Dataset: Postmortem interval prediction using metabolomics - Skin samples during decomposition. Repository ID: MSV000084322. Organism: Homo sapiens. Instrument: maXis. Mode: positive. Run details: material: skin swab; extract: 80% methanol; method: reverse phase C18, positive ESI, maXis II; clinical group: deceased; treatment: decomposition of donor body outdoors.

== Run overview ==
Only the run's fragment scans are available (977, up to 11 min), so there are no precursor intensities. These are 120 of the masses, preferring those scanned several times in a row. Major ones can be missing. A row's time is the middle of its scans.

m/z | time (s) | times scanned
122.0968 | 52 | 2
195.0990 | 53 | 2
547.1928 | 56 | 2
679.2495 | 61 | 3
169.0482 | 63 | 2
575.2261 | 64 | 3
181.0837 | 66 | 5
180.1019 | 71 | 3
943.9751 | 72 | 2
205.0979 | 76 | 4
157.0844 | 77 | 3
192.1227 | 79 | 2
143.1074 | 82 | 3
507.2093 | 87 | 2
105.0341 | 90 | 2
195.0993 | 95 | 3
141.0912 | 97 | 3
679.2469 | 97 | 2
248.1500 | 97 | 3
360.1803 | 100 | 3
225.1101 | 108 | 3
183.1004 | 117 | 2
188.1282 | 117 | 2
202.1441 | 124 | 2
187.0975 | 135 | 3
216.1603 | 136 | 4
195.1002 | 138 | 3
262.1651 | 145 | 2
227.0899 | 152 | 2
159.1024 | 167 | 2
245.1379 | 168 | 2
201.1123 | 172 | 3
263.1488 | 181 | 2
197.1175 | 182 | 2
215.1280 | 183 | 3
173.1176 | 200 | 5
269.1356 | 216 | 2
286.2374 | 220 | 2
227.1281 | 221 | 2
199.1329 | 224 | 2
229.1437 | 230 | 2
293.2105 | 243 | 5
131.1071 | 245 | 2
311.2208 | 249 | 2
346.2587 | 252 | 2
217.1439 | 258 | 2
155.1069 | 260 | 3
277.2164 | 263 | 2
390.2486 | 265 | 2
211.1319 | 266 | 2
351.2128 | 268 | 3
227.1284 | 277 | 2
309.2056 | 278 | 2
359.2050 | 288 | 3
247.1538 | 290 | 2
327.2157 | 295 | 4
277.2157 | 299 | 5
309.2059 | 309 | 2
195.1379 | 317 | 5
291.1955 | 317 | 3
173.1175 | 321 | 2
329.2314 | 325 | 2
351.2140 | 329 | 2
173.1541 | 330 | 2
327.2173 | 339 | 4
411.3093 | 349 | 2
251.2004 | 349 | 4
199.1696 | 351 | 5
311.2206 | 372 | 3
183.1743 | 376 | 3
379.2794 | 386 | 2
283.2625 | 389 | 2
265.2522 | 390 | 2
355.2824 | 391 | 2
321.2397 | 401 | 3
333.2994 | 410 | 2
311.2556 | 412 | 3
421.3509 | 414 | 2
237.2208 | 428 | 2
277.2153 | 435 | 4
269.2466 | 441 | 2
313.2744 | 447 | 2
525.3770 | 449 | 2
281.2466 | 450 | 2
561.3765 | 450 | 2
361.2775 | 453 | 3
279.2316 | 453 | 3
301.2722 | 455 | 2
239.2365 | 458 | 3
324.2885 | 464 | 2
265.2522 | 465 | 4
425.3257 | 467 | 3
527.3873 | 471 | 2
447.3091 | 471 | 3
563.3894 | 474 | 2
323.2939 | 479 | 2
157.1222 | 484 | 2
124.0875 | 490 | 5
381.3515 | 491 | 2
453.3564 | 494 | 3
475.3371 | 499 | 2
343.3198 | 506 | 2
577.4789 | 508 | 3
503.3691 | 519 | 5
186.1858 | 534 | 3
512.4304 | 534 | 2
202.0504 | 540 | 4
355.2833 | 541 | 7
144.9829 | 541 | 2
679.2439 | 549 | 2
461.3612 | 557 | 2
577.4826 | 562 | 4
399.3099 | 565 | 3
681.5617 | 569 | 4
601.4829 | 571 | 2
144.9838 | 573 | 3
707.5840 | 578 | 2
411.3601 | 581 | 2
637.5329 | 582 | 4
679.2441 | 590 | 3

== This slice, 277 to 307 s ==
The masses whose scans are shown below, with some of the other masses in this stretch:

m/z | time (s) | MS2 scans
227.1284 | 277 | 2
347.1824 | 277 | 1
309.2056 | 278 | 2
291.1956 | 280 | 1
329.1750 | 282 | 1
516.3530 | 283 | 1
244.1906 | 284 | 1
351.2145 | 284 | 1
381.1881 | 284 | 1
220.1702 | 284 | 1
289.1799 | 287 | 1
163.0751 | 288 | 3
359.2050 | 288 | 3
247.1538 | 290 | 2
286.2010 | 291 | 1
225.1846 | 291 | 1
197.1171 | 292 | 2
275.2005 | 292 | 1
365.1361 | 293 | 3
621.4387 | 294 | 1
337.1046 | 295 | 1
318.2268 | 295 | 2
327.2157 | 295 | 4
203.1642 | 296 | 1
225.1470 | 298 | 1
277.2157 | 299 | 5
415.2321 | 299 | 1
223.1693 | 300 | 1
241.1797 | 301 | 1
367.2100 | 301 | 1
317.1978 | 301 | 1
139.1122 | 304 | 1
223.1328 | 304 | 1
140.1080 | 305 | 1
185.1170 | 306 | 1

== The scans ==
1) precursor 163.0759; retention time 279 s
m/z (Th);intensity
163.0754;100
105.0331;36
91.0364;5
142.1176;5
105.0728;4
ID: Likely formula C10H10O2 ([M+H]+, ion C10H11O2+). A better scan would help confirm this. Confidence 0.78.
Peak assignments:
163.0754 = precursor
105.0331 = C7H5O+ (loss of C3H6O)
Possible structures for C10H10O2 [M+H]+ (probability):
Benzoylacetone, CC(=O)CC(=O)c1ccccc1 (0.31)
[6-(2-methoxyethenyl)cyclohexa-2,4-dien-1-ylidene]methanone, COC=CC1C=CC=CC1=C=O (0.17)
Allyl benzoate, C=CCOC(=O)c1ccccc1 (0.08)
something else (0.44)

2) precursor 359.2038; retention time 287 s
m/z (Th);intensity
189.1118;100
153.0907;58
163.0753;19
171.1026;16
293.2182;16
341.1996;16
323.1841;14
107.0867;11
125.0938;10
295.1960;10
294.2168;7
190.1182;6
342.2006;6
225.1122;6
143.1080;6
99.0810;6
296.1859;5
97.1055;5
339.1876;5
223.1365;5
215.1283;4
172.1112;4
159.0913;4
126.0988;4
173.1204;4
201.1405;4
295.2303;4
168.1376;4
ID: Losses from the precursor: 2 H2O to 323.1841. Small ions: 107.0867 C8H11+. Formula candidates: C18H31O7+, score 0.34.

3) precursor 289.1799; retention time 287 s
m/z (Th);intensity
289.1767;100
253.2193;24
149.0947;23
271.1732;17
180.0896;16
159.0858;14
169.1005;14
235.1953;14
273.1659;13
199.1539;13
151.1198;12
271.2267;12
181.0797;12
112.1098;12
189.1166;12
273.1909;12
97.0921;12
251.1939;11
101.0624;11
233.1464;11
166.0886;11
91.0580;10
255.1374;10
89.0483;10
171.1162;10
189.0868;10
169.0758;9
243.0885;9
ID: Ion formula probably C18H25O3+. A better scan would help confirm this. Some main peaks are unassigned, so the spectrum may be mixed.

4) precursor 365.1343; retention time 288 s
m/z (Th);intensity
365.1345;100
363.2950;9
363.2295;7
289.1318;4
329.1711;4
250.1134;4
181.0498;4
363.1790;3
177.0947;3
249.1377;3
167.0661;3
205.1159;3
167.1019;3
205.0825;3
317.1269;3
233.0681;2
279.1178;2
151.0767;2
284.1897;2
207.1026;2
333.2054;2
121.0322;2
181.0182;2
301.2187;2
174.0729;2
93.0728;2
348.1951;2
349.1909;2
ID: Ion formula probably C20H22NaO5+. This ion alone may not settle the call.

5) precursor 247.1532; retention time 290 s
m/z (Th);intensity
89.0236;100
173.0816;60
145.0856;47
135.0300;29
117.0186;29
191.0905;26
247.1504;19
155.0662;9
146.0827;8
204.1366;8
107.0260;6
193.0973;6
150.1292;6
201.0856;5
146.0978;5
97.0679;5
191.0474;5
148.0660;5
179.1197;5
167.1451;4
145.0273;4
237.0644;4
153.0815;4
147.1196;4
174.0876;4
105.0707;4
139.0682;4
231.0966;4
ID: [M+H]+ of C12H22O5, probably dibutyl (s)-malate, CCCCOC(=O)CC(O)C(=O)OCCCC. Confidence 0.71.
Peak assignments:
191.0905 = C8H15O5+ (loss of C4H8)
173.0816 = C8H13O4+ (loss of C4H10O)
145.0856 = C7H13O3+
135.0300 = C4H7O5+
117.0186 = C4H5O4+
89.0236 = C3H5O3+
Possible structures for C12H22O5 [M+H]+ (probability):
dibutyl (s)-malate, CCCCOC(=O)CC(O)C(=O)OCCCC (0.71)
something else (0.29)

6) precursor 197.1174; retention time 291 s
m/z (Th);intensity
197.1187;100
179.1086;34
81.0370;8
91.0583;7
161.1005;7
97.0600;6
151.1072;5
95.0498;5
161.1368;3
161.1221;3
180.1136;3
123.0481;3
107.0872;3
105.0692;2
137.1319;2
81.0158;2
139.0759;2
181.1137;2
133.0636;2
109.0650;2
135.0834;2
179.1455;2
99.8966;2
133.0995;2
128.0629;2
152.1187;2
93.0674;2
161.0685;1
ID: Likely formula C11H16O3 ([M+H]+, ion C11H17O3+). Confidence 0.90.
Peak assignments:
197.1187 = precursor
179.1086 = C11H15O2+ (loss of H2O)
139.0759 = C8H11O2+ (loss of C3H6O)
133.0995 = C10H13+ (loss of CH2O2 + H2O)
133.0636 = C9H9O+
109.0650 = C7H9O+ (loss of C4H8O2)
107.0872 = C8H11+ (loss of C3H6O3)
105.0692 = C8H9+ (loss of C3H8O3)
95.0498 = C6H7O+
Possible structures for C11H16O3 [M+H]+ (probability):
Loliolide, CC1(C)CC(O)CC2(C)OC(=O)C=C12 (0.10)
6-prop-2-enyl-1,4-dioxaspiro[4.5]decan-7-one, C=CCC1C(=O)CCCC12OCCO2 (0.09)
3-propyl-4,5,6,7-tetrahydro-1-benzofuran-5,6-diol, CCCc1coc2c1CC(O)C(O)C2 (0.08)
something else (0.73)

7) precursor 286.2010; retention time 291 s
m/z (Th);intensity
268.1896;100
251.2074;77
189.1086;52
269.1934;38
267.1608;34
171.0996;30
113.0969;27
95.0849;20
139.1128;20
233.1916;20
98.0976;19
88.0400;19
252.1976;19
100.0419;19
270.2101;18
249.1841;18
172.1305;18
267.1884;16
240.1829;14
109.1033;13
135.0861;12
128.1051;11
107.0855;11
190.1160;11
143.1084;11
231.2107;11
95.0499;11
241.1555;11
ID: Ion formula probably C15H28NO4+. Some main peaks are unassigned, so the spectrum may be mixed.

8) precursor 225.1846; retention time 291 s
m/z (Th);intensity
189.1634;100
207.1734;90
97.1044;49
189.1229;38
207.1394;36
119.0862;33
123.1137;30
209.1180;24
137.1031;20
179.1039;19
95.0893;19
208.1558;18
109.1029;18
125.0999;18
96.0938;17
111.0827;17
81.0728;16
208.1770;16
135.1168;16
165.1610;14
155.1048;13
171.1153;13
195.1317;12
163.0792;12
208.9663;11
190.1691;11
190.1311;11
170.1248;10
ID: Losses from the precursor: H2O to 207.1734, 2 H2O to 189.1634. Small ions: 109.1029 C8H13+.

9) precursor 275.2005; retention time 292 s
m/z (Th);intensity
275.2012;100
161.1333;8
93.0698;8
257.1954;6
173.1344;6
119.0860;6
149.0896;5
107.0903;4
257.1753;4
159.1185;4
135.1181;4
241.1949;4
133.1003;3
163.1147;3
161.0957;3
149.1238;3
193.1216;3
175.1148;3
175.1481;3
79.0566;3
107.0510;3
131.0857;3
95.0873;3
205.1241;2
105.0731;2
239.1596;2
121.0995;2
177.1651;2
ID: Ion formula C18H27O2+; adduct and structure open. Confidence 0.98.
Peak assignments:
275.2012 = precursor
205.1241 = C13H17O2+ (loss of C5H10)
193.1216 = C12H17O2+ (loss of C6H10)
177.1651 = C13H21+ (loss of C5H6O2)
175.1481 = C13H19+
173.1344 = C13H17+
161.1333 = C12H17+
161.0957 = C11H13O+
159.1185 = C12H15+
135.1181 = C10H15+
133.1003 = C10H13+
131.0857 = C10H11+
121.0995 = C9H13+
119.0860 = C9H11+
95.0873 = C7H11+
93.0698 = C7H9+

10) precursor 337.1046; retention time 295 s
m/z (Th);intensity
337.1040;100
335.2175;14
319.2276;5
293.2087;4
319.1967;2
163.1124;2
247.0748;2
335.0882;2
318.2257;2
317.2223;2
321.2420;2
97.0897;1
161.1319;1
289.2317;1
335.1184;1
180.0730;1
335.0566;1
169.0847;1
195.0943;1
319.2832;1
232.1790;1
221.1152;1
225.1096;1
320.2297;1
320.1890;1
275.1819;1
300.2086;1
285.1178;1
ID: Ion formula probably C18H18NaO5+. This ion alone may not settle the call.

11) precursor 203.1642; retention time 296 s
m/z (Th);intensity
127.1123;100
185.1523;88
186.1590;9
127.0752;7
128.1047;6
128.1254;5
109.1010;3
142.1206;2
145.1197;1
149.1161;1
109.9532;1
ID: Likely formula C11H22O3 ([M+H]+, ion C11H23O3+). Confidence 0.99. Class: Fatty Acyls.
Peak assignments:
185.1523 = C11H21O2+ (loss of H2O)
127.1123 = C8H15O+ (loss of C3H8O2)
Possible structures for C11H22O3 [M+H]+ (probability):
3-hydroxypropyl octanoate, CCCCCCCC(=O)OCCCO (0.38)
2-Hydroxypropyl octanoate, CCCCCCCC(=O)OCC(C)O (0.08)
something else (0.54)

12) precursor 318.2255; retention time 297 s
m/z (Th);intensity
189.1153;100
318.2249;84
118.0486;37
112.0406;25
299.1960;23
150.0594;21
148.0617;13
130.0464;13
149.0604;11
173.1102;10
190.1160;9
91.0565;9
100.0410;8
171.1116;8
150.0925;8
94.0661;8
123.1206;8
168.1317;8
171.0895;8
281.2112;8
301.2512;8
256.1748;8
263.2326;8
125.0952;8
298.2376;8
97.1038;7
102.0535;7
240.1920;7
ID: Ion formula probably C16H32NO5+. A better scan would help confirm this.

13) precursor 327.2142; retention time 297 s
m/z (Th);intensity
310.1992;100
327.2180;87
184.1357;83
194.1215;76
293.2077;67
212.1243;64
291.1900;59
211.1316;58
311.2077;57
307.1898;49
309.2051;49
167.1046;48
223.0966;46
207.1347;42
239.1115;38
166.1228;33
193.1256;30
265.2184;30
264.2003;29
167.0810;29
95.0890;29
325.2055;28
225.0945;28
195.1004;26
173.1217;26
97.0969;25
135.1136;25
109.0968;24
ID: Ion formula probably C18H31O5+. A better scan would help confirm this. Some main peaks are unassigned, so the spectrum may be mixed.

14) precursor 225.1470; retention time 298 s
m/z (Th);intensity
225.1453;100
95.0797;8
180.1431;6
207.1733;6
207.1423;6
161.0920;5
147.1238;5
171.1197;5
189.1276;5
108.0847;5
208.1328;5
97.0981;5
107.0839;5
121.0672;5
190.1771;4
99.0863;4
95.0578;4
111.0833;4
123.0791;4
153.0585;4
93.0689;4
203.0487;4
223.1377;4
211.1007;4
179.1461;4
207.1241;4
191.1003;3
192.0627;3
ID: Appears at about the same time as scan 11, and together they fit one molecule, C11H22O3, as [M+H]+ there and [M+Na]+ here. From this scan alone: Losses from the precursor: 2 H2O to 189.1276. Small ions: 147.1238 C5H15N4O+.

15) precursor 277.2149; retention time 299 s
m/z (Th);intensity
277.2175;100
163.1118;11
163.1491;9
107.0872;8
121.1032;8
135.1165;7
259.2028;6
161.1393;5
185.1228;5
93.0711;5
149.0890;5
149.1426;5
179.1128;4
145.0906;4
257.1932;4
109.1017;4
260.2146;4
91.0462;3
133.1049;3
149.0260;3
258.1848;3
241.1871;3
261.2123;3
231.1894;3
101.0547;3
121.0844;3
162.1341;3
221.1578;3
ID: Ion formula C18H29O2+; adduct and structure open.

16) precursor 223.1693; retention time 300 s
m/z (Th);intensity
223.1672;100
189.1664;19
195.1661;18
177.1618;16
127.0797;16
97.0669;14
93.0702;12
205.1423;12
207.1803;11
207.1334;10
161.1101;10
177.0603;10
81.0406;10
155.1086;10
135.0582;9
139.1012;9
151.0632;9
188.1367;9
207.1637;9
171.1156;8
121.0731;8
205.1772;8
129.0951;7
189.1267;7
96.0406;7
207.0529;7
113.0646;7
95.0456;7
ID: Ion formula C14H23O2+; adduct and structure open. A better scan would help confirm this.

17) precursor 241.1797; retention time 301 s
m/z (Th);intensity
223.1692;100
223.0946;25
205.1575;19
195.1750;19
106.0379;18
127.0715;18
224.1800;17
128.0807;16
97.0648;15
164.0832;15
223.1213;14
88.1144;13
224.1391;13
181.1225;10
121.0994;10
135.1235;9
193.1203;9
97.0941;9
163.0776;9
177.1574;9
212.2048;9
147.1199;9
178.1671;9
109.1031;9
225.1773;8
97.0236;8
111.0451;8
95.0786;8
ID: Ion formula C14H25O3+; adduct and structure open. Confidence 0.90.
Peak assignments:
223.1692 = C14H23O2+ (loss of H2O)
205.1575 = C14H21O+ (loss of 2 H2O)
195.1750 = C13H23O+ (loss of CH2O2)
193.1203 = C12H17O2+
181.1225 = C11H17O2+ (loss of C3H8O)
111.0451 = C6H7O2+
97.0648 = C6H9O+

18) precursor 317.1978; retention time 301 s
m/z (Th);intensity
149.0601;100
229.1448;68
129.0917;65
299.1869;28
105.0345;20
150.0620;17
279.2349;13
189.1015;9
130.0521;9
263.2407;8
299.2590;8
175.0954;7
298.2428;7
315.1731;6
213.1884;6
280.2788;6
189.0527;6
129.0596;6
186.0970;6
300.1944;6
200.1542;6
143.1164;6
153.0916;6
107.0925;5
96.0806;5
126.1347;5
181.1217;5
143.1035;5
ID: Ion formula probably C16H29O6+. This spectrum alone may not be enough to confirm it. Confidence 0.58.
Peak assignments:
299.1869 = C16H27O5+ (loss of H2O)
229.1448 = C12H21O4+ (loss of C4H8O2)
181.1217 = C11H17O2+
175.0954 = C8H15O4+
153.0916 = C9H13O2+
149.0601 = C9H9O2+
129.0917 = C7H13O2+
105.0345 = C7H5O+

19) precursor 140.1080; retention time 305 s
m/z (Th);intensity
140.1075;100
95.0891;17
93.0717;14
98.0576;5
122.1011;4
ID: Ion formula probably C8H14NO+. A better scan would help confirm this.

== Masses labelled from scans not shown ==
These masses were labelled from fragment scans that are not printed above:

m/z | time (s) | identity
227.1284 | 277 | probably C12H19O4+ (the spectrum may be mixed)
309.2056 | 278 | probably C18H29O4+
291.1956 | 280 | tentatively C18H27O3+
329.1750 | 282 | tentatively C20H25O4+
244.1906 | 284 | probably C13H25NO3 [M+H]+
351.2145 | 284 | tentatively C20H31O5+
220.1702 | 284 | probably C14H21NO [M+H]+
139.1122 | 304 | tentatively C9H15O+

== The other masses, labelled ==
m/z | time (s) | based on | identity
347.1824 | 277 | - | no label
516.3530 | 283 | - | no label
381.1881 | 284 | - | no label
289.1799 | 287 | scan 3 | tentatively C18H25O3+ (the spectrum may be mixed)
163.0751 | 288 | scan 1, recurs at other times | probably C10H10O2 [M+H]+ (perhaps background, or a peak's tail)
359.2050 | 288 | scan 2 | no label
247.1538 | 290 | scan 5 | likely dibutyl (s)-malate, C12H22O5 [M+H]+, usually a lab contaminant
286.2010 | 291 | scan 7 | tentatively C15H28NO4+ (the spectrum may be mixed)
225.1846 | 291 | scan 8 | no label
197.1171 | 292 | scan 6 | probably C11H16O3 [M+H]+
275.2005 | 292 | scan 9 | C18H27O2+
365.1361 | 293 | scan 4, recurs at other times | tentatively C20H22NaO5+ (perhaps background, or a peak's tail)
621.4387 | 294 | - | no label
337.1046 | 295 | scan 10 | tentatively C18H18NaO5+
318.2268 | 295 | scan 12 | tentatively C16H32NO5+
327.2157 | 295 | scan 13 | tentatively C18H31O5+ (the spectrum may be mixed)
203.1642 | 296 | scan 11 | probably C11H22O3 [M+H]+
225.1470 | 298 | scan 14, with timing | probably [M+Na]+ of the molecule that gives 203.1642 (C11H22O3)
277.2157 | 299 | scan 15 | probably C18H29O2+
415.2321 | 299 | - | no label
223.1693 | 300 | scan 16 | probably C14H23O2+
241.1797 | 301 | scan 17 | C14H25O3+
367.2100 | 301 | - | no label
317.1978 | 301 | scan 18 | tentatively C16H29O6+
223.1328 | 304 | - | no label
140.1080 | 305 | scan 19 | tentatively C8H14NO+
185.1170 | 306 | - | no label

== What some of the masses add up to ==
- At 296 s, 2 masses probably come from one molecule, C11H22O3: 203.1642 [M+H]+ and 225.1470 [M+Na]+.